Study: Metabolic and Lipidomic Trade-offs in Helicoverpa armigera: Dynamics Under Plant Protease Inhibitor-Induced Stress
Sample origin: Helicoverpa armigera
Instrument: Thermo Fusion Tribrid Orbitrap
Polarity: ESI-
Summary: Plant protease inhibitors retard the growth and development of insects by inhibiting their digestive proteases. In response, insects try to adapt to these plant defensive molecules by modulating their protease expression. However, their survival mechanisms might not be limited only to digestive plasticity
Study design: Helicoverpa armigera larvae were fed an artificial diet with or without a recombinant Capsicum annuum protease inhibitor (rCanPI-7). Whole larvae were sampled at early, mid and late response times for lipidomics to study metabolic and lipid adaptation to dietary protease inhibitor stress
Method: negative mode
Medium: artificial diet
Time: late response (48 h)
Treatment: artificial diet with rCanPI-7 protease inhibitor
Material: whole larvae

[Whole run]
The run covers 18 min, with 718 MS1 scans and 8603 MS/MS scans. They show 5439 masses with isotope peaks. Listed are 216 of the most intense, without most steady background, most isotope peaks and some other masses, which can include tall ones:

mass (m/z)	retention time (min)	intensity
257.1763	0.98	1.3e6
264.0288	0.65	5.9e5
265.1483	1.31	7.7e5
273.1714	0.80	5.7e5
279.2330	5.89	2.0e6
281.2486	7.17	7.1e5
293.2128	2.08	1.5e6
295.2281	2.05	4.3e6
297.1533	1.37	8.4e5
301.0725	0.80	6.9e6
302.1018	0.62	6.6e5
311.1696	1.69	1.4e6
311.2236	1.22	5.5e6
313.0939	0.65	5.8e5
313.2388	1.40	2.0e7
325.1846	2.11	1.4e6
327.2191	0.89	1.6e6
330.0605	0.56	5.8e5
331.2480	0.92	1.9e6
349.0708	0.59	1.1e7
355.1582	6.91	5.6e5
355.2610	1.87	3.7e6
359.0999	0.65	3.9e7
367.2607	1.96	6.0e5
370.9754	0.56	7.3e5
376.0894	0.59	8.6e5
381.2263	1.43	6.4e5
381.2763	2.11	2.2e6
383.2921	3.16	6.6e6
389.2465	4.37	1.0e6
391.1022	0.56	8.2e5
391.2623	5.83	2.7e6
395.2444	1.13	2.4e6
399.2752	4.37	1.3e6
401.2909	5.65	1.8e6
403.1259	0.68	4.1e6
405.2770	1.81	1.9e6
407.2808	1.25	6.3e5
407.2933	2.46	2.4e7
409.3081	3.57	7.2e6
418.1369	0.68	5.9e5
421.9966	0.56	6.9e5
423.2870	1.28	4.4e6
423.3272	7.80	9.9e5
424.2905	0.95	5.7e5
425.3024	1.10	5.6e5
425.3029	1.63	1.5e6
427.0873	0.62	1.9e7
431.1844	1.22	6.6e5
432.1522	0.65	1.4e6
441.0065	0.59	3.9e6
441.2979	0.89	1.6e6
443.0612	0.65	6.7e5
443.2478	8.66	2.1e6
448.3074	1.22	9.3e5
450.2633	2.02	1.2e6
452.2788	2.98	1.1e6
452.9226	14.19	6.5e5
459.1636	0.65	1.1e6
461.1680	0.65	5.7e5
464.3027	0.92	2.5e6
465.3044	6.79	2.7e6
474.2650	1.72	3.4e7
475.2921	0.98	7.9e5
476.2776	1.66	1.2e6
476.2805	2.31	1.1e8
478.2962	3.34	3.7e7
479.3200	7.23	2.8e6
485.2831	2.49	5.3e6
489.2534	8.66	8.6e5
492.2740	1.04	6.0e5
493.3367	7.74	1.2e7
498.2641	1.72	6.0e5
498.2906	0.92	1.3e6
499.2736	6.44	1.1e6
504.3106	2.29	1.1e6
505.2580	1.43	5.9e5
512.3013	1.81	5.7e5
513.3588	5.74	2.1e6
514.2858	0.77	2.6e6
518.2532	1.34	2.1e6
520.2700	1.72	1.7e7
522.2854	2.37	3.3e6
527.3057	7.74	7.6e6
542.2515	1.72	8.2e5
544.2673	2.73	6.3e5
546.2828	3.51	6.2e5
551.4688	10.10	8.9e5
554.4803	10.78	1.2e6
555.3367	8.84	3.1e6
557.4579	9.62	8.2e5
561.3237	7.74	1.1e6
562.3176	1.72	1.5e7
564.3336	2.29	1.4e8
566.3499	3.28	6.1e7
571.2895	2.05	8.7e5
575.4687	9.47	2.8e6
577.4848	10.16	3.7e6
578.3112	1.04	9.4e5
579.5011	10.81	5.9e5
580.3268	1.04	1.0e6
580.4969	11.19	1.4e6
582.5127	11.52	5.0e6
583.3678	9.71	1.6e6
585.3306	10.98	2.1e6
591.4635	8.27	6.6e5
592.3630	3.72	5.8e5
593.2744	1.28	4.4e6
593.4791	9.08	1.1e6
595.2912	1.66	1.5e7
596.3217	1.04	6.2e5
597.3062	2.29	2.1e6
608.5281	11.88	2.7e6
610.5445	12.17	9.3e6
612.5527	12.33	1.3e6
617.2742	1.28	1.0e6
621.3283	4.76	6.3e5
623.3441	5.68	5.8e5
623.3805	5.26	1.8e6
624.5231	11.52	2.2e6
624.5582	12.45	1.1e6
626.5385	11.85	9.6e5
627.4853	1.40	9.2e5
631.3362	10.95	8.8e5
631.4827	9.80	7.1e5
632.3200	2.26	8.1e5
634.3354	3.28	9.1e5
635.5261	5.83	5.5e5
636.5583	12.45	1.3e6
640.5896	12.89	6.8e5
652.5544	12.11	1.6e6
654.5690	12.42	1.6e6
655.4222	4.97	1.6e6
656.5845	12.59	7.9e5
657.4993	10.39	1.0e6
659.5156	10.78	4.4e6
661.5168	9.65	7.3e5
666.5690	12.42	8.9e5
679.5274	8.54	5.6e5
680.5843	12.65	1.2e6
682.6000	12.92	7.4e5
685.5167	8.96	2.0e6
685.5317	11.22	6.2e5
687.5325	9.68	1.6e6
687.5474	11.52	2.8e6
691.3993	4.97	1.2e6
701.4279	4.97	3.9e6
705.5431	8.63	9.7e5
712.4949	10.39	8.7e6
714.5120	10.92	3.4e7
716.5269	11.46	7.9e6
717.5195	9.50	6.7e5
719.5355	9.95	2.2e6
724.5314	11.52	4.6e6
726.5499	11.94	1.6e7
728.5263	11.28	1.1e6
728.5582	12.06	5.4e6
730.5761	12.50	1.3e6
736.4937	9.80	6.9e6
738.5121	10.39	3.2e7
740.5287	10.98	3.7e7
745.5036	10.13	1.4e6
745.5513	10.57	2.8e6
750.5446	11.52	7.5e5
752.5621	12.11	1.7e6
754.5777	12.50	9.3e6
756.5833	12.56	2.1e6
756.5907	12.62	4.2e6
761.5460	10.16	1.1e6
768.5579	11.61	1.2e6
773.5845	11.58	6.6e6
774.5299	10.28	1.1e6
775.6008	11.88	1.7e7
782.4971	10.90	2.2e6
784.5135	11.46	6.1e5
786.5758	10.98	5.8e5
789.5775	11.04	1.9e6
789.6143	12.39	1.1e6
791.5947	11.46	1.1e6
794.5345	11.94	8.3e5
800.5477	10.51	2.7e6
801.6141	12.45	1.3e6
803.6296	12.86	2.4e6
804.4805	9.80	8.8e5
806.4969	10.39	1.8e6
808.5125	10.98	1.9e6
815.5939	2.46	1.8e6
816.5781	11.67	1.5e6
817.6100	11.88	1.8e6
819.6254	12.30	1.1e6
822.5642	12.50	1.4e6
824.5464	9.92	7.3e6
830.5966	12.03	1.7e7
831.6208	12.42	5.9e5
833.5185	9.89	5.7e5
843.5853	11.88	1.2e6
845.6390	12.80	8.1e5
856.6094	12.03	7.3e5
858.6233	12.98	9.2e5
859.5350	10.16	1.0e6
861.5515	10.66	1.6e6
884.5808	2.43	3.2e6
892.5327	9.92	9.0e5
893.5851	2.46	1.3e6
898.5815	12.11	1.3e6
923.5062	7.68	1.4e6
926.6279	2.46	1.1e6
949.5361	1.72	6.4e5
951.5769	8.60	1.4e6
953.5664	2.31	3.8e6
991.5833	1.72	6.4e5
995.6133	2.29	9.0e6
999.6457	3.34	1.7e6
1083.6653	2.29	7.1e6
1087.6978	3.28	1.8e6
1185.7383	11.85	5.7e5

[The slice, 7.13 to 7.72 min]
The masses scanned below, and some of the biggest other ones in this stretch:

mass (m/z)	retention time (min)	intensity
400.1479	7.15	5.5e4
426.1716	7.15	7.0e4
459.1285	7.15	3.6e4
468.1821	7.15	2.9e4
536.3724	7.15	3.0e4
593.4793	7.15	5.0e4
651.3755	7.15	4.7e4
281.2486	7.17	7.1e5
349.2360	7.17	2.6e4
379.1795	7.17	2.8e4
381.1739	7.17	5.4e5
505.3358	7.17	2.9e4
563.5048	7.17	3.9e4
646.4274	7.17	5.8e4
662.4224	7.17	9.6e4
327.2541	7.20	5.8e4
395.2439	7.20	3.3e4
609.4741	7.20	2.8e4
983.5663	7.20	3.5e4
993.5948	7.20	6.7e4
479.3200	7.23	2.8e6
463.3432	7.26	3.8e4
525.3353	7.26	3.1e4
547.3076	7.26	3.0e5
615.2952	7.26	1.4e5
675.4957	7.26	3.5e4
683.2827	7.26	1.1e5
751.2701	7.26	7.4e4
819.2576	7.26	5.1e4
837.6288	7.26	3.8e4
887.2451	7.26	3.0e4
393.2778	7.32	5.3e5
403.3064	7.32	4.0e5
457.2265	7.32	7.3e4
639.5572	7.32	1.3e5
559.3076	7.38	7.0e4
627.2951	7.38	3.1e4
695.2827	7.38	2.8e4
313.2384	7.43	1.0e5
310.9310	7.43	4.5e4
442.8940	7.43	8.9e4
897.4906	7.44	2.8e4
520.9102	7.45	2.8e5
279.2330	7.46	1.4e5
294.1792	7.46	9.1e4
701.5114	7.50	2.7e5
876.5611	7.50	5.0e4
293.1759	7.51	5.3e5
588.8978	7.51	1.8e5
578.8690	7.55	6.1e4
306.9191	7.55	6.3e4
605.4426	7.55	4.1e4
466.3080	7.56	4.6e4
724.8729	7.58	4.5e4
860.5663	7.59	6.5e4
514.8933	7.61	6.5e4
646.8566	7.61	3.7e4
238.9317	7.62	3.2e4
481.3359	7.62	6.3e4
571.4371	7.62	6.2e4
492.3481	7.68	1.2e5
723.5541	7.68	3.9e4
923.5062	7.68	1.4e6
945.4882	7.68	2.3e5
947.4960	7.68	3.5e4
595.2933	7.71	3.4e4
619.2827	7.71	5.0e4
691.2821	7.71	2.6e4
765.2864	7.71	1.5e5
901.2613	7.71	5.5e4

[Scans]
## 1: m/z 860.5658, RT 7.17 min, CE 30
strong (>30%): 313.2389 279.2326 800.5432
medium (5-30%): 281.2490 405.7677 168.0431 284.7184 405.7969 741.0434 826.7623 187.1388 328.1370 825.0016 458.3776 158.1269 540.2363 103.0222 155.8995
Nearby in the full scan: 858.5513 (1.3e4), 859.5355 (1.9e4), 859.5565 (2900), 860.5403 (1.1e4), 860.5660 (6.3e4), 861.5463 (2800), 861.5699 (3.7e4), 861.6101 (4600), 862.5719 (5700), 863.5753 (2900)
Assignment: Likely formula C44H82NO10P ([M+HCOO]-, ion C45H83NO12P-). Estimated probability 0.93. Likely class: Glycerophospholipids.
Fragment ions: 168.0431 C4H11NO4P- | 279.2326 C18H31O2- | 281.2490 C18H33O2- | 313.2389 C18H33O4- | 540.2363 C23H41O12P-• | 800.5432 C43H79NO10P-

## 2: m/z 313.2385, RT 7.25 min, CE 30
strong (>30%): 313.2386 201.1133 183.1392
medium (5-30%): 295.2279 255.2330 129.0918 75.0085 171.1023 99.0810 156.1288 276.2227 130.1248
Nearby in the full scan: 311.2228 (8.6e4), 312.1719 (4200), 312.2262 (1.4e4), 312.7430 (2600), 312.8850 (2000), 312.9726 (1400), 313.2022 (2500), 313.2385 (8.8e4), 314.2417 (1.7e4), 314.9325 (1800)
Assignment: Composition C18H33O4-; not identified further. Estimated probability 1.00. Likely class: Fatty Acyls. Possibly formed in the source.
Fragment ions: 75.0085 C2H3O3- | 99.0810 C6H11O- | 129.0918 C7H13O2- | 171.1023 C9H15O3- | 183.1392 C11H19O2- | 201.1133 C10H17O4- | 255.2330 C16H31O2- | 295.2279 C18H31O3- | 313.2386 C18H33O4- precursor

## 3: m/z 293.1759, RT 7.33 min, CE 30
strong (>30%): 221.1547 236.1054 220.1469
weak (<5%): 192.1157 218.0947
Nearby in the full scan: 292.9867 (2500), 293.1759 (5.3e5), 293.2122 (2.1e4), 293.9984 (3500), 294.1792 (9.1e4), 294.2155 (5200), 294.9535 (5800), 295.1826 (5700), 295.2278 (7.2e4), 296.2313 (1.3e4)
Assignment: Likely formula C17H26O4 ([M-H]-, ion C17H25O4-). Estimated probability 0.98.
Fragment ions: 220.1469 C14H20O2-• | 221.1547 C14H21O2- | 236.1054 C13H16O4-•
Structure candidates for C17H26O4 [M-H]-, most likely first: 36% CC(C)(C)C1=CC(O)(CCC(=O)O)C=C(C(C)(C)C)C1=O | 4% CCOC(=O)C1=CC(O)(C(C)(C)C)C(=O)C(C(C)(C)C)=C1 | 4% (3,5-ditert-butyl-4-hydroxyphenyl) 3-hydroxypropanoate, CC(C)(C)c1cc(OC(=O)CCO)cc(C(C)(C)C)c1O | 56% something else

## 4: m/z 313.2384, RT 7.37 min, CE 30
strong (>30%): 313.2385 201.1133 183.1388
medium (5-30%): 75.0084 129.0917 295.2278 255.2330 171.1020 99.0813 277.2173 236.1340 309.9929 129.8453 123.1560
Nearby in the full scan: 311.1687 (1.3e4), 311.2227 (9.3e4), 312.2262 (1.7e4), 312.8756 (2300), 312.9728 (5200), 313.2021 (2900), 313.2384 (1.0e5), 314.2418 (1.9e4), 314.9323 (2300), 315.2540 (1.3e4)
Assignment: Composition C18H33O4-; not identified further. Estimated probability 1.00. Likely class: Fatty Acyls.
Fragment ions: 75.0084 C2H3O3- | 99.0813 C6H11O- | 129.0917 C7H13O2- | 171.1020 C9H15O3- | 183.1388 C11H19O2- | 201.1133 C10H17O4- | 255.2330 C16H31O2- | 277.2173 C18H29O2- | 295.2278 C18H31O3- | 313.2385 C18H33O4- precursor

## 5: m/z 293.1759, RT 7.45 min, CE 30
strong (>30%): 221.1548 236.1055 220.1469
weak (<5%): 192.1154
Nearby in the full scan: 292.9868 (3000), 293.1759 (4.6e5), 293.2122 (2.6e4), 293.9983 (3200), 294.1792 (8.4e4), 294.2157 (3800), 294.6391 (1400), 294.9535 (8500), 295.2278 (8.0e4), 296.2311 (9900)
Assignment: Likely formula C17H26O4 ([M-H]-, ion C17H25O4-). Estimated probability 0.98.
Fragment ions: 220.1469 C14H20O2-• | 221.1548 C14H21O2- | 236.1055 C13H16O4-•
Structure candidates for C17H26O4 [M-H]-, most likely first: 36% CC(C)(C)C1=CC(O)(CCC(=O)O)C=C(C(C)(C)C)C1=O | 4% CCOC(=O)C1=CC(O)(C(C)(C)C)C(=O)C(C(C)(C)C)=C1 | 4% (3,5-ditert-butyl-4-hydroxyphenyl) 3-hydroxypropanoate, CC(C)(C)c1cc(OC(=O)CCO)cc(C(C)(C)C)c1O | 56% something else

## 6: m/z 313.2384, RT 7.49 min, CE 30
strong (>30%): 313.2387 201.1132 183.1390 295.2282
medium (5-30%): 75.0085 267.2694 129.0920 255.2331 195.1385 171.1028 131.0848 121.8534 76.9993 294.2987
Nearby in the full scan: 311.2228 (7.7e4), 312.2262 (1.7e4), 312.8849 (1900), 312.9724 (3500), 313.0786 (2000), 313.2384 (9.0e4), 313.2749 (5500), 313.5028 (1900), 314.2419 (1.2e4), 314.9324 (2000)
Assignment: Composition C18H33O4-; not identified further. Estimated probability 1.00. Likely class: Fatty Acyls. Possibly formed in the source.
Fragment ions: 75.0085 C2H3O3- | 129.0920 C7H13O2- | 171.1028 C9H15O3- | 183.1390 C11H19O2- | 195.1385 C12H19O2- | 201.1132 C10H17O4- | 255.2331 C16H31O2- | 295.2282 C18H31O3- | 313.2387 C18H33O4- precursor

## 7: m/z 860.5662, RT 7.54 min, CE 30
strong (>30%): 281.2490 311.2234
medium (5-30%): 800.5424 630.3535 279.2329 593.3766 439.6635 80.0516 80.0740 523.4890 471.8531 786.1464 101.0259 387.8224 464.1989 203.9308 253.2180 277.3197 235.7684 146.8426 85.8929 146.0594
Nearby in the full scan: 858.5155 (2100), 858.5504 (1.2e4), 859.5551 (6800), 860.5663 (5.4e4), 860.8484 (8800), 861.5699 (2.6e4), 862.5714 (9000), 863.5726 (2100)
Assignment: Likely the lipid PC 36:3;O2 (C44H82NO10P, [M+HCOO]-). A better scan would help confirm this. Estimated probability 0.78.
Fragment ions: 80.0516 C5H6N- | 253.2180 C16H29O2- | 279.2329 C18H31O2- | 281.2490 C18H33O2- | 311.2234 C18H31O4- | 523.4890 C37H63O- | 800.5424 C43H79NO10P-

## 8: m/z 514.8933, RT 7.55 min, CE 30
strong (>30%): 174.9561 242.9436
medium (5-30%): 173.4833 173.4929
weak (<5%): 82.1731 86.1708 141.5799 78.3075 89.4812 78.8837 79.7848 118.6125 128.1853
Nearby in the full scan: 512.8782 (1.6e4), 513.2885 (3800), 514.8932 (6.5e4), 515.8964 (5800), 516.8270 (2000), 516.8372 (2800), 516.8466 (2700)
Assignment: Likely inorganic or metal-containing ion. A better scan would help confirm this. Estimated probability 0.78.

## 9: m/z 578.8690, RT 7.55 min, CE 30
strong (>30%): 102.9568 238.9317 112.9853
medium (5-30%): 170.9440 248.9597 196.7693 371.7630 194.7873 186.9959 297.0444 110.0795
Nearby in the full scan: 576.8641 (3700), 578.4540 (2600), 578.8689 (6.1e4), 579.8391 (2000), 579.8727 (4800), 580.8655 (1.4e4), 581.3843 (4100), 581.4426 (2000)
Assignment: Likely inorganic or metal-containing ion. Estimated probability 0.80.

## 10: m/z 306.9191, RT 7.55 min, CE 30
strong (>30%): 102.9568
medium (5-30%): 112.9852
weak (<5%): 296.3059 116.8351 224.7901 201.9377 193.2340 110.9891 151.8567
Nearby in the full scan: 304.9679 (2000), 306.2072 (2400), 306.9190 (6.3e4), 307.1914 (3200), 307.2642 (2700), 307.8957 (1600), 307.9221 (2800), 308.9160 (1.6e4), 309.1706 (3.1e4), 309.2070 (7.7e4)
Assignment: Likely inorganic or metal-containing ion. Estimated probability 0.65.

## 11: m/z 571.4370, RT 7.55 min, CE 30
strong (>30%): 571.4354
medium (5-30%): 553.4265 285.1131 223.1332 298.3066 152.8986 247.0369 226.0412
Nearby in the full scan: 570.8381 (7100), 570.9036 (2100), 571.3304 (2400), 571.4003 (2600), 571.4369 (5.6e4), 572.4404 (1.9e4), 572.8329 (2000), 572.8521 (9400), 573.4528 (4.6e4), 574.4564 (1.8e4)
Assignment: Tentative composition C36H59O5-. Estimated probability 0.53.
Fragment ions: 223.1332 C13H19O3- | 285.1131 C17H17O4- | 553.4265 C36H57O4- | 571.4354 C36H59O5- precursor

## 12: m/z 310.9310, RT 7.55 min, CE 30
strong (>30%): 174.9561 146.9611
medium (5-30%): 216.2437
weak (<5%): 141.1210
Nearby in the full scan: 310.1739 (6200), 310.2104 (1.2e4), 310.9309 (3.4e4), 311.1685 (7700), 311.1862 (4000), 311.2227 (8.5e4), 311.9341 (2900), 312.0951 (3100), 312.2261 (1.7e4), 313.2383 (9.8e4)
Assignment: Likely inorganic or metal-containing ion. Estimated probability 0.65. The spectrum may be mixed.

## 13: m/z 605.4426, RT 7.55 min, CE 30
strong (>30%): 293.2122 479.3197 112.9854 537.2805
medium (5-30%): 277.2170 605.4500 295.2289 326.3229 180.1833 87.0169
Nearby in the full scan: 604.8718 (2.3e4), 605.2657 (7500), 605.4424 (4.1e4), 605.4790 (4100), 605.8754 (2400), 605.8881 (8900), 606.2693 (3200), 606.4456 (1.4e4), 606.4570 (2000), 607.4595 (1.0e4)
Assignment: Tentative composition C36H61O7-. Much of the strong signal is not assigned to this ion. The spectrum may be mixed.

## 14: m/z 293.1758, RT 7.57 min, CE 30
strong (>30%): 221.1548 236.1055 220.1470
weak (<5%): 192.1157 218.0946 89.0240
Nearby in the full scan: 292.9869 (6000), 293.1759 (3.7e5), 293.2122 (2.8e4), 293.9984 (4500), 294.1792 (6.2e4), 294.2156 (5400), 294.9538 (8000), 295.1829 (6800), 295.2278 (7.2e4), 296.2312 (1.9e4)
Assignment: Likely formula C17H26O4 ([M-H]-, ion C17H25O4-). Estimated probability 0.97.
Fragment ions: 220.1470 C14H20O2-• | 221.1548 C14H21O2- | 236.1055 C13H16O4-•
Structure candidates for C17H26O4 [M-H]-, most likely first: 36% CC(C)(C)C1=CC(O)(CCC(=O)O)C=C(C(C)(C)C)C1=O | 4% CCOC(=O)C1=CC(O)(C(C)(C)C)C(=O)C(C(C)(C)C)=C1 | 4% (3,5-ditert-butyl-4-hydroxyphenyl) 3-hydroxypropanoate, CC(C)(C)c1cc(OC(=O)CCO)cc(C(C)(C)C)c1O | 56% something else

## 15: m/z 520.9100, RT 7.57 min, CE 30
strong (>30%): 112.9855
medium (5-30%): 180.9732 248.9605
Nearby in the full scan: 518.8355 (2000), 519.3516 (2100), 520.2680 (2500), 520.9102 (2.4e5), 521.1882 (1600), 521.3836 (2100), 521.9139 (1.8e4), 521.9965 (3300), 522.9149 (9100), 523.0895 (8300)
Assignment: Likely inorganic or metal-containing ion. Estimated probability 0.80.

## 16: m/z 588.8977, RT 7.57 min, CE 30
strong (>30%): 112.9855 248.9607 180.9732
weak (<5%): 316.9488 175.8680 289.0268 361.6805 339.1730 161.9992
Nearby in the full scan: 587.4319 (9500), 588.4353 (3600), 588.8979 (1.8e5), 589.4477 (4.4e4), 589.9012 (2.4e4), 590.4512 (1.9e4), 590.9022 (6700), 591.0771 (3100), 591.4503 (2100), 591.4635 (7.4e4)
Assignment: Likely inorganic or metal-containing ion. Estimated probability 0.80.

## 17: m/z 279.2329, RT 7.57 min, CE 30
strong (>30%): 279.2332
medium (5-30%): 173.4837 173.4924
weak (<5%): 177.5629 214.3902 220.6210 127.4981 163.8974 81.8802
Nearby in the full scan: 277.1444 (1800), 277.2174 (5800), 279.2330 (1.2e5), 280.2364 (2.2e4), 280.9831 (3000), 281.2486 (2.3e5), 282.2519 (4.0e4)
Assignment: Tentative composition C18H31O2-. A better scan would help confirm this.

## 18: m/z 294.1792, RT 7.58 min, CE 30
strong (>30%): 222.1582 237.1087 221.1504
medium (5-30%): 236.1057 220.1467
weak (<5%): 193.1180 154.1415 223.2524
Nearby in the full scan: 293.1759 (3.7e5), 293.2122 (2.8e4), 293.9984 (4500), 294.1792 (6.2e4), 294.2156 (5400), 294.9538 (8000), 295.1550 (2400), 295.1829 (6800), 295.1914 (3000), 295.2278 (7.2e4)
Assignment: Composition C17H25O4-; not identified further. What was isolated is the M+1 isotope of that ion.

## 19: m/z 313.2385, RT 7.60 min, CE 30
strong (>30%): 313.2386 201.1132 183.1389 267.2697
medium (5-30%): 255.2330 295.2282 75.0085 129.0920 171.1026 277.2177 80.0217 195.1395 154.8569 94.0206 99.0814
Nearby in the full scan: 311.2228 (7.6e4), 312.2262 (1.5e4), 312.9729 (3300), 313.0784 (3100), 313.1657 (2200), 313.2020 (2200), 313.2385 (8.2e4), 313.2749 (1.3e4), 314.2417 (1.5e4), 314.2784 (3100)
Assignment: Composition C18H33O4-; not identified further. Estimated probability 1.00. Likely class: Fatty Acyls.
Fragment ions: 75.0085 C2H3O3- | 99.0814 C6H11O- | 129.0920 C7H13O2- | 171.1026 C9H15O3- | 183.1389 C11H19O2- | 195.1395 C12H19O2- | 201.1132 C10H17O4- | 255.2330 C16H31O2- | 277.2177 C18H29O2- | 295.2282 C18H31O3- | 313.2386 C18H33O4- precursor

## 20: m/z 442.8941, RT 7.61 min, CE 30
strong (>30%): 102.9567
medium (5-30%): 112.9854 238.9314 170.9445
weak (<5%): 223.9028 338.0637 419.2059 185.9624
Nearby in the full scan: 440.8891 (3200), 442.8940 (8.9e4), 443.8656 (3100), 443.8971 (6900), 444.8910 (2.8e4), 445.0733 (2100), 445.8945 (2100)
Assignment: Likely inorganic or metal-containing ion. Estimated probability 0.80.

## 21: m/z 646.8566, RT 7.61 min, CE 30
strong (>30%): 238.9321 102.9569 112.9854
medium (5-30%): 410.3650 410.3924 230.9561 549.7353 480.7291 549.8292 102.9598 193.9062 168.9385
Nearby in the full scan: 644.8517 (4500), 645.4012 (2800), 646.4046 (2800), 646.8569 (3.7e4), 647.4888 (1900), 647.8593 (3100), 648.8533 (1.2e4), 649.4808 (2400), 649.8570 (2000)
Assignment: Likely inorganic or metal-containing ion. Estimated probability 0.65.

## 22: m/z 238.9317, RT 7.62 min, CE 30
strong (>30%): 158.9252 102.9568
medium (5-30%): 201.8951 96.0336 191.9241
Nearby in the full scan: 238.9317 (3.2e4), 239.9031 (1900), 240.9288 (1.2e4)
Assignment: Likely inorganic or metal-containing ion. Estimated probability 0.65.

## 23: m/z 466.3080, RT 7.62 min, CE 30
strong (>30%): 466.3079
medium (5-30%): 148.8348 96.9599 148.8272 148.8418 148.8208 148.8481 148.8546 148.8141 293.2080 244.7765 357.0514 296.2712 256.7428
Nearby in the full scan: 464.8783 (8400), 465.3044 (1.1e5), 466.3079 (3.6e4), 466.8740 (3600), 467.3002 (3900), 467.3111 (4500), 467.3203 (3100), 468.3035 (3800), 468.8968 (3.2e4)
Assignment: Composition C27H45O4S-; not identified further. What was isolated is the M+1 isotope of that ion.

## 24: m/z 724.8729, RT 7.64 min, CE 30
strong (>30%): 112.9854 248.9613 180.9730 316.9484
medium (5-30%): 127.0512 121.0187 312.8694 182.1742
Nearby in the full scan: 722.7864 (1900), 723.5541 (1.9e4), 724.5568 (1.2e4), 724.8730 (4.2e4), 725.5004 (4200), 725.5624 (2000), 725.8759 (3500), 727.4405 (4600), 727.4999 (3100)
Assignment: Likely salt cluster ion: C11H7O18F6Na8-. Estimated probability 0.87.

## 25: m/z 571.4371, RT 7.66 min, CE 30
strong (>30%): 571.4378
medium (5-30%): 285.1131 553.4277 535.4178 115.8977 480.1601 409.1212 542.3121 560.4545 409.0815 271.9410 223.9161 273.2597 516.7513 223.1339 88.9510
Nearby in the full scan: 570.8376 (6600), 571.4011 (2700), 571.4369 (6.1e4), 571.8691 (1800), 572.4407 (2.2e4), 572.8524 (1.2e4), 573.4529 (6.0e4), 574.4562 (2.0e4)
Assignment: Tentative composition C36H59O5-.

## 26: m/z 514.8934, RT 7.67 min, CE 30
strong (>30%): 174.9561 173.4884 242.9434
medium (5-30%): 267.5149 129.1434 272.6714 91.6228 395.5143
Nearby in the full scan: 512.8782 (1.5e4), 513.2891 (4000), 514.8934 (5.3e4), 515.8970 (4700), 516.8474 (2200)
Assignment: Likely inorganic or metal-containing ion. A better scan would help confirm this. Estimated probability 0.78.

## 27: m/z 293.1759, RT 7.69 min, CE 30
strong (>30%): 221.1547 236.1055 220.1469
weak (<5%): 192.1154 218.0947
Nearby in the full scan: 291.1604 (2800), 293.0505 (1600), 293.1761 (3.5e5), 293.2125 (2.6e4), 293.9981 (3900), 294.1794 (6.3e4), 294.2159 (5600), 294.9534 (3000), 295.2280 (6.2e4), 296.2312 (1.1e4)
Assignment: Likely formula C17H26O4 ([M-H]-, ion C17H25O4-). Estimated probability 0.97.
Fragment ions: 220.1469 C14H20O2-• | 221.1547 C14H21O2- | 236.1055 C13H16O4-•
Structure candidates for C17H26O4 [M-H]-, most likely first: 36% CC(C)(C)C1=CC(O)(CCC(=O)O)C=C(C(C)(C)C)C1=O | 4% CCOC(=O)C1=CC(O)(C(C)(C)C)C(=O)C(C(C)(C)C)=C1 | 4% (3,5-ditert-butyl-4-hydroxyphenyl) 3-hydroxypropanoate, CC(C)(C)c1cc(OC(=O)CCO)cc(C(C)(C)C)c1O | 56% something else

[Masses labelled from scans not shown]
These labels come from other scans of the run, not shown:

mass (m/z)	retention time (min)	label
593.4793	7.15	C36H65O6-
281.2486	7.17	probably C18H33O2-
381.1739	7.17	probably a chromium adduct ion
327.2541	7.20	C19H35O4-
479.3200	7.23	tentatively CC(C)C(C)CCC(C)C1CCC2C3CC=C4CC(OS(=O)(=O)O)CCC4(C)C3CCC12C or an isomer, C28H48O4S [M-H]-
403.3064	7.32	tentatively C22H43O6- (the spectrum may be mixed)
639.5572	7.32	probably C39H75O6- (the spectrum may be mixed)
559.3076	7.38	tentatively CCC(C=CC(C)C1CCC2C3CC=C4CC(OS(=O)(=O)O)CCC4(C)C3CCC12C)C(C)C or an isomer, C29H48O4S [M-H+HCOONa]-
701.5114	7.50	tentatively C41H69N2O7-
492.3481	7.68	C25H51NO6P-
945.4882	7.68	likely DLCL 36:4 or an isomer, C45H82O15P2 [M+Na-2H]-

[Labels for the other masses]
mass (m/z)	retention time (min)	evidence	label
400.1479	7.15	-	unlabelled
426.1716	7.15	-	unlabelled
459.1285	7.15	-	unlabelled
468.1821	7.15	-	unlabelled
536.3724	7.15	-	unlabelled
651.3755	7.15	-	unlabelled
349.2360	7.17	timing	probably [M-H+HCOONa]- of the molecule that gives 281.2486 (C18H34O2)
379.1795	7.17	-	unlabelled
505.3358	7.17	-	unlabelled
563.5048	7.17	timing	probably [2M-H]- of the molecule that gives 281.2486 (C18H34O2)
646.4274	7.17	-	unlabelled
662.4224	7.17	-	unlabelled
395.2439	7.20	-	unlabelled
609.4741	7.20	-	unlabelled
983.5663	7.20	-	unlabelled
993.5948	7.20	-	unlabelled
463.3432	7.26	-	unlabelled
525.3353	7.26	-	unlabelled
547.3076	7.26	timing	probably [M-H+HCOONa]- of the molecule that gives 479.3200 (C28H48O4S)
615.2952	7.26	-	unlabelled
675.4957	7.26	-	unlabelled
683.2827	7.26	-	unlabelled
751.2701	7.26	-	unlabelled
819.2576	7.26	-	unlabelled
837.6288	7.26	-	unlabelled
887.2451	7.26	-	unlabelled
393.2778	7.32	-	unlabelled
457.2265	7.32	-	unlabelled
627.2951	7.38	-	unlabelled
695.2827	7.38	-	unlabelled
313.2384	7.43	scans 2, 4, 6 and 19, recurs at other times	C18H33O4- (perhaps background, or a peak's tail)
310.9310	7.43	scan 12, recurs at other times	probably an inorganic or metal-containing ion (perhaps background, or a peak's tail)
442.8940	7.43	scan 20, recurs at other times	probably an inorganic or metal-containing ion (perhaps background, or a peak's tail)
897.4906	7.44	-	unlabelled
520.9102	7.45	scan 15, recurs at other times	probably an inorganic or metal-containing ion (perhaps background, or a peak's tail)
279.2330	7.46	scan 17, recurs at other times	tentatively C18H31O2- (perhaps background, or a peak's tail)
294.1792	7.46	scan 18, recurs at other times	perhaps an isotope peak of C17H25O4- (perhaps background, or a peak's tail)
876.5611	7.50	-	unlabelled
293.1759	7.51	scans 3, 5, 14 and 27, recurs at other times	probably C17H26O4 [M-H]- (perhaps background, or a peak's tail)
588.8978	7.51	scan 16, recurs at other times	probably an inorganic or metal-containing ion (perhaps background, or a peak's tail)
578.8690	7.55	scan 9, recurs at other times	probably an inorganic or metal-containing ion (perhaps background, or a peak's tail)
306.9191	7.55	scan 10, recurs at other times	probably an inorganic or metal-containing ion (perhaps background, or a peak's tail)
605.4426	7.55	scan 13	tentatively C36H61O7- (the spectrum may be mixed)
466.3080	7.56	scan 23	perhaps an isotope peak of C27H45O4S-
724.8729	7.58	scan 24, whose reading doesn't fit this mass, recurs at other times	unlabelled (perhaps background, or a peak's tail)
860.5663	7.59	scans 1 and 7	likely PC 36:3;O2, C44H82NO10P [M+HCOO]-
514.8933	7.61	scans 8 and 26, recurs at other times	probably an inorganic or metal-containing ion (perhaps background, or a peak's tail)
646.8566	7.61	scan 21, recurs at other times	probably an inorganic or metal-containing ion (perhaps background, or a peak's tail)
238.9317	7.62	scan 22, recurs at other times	probably an inorganic or metal-containing ion (perhaps background, or a peak's tail)
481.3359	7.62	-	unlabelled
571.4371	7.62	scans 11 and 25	tentatively C36H59O5-
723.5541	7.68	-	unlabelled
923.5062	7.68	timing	probably [M-H]- of the molecule that gives 945.4882 (likely DLCL 36:4 or an isomer)
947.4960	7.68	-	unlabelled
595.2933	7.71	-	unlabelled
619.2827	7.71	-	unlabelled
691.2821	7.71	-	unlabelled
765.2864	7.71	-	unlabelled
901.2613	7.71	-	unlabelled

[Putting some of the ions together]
- At 7.17 min, 3 masses probably come from one molecule, C18H34O2: 281.2486 [M-H]-, 349.2360 [M-H+HCOONa]- and 563.5048 [2M-H]-.
- At 7.23 min, 2 masses probably come from one molecule, tentatively CC(C)C(C)CCC(C)C1CCC2C3CC=C4CC(OS(=O)(=O)O)CCC4(C)C3CCC12C or an isomer (C28H48O4S): 479.3200 [M-H]- and 547.3076 [M-H+HCOONa]-.
- At 7.68 min, 2 masses probably come from one molecule, likely DLCL 36:4 or an isomer (C45H82O15P2): 945.4882 [M+Na-2H]- and 923.5062 [M-H]-.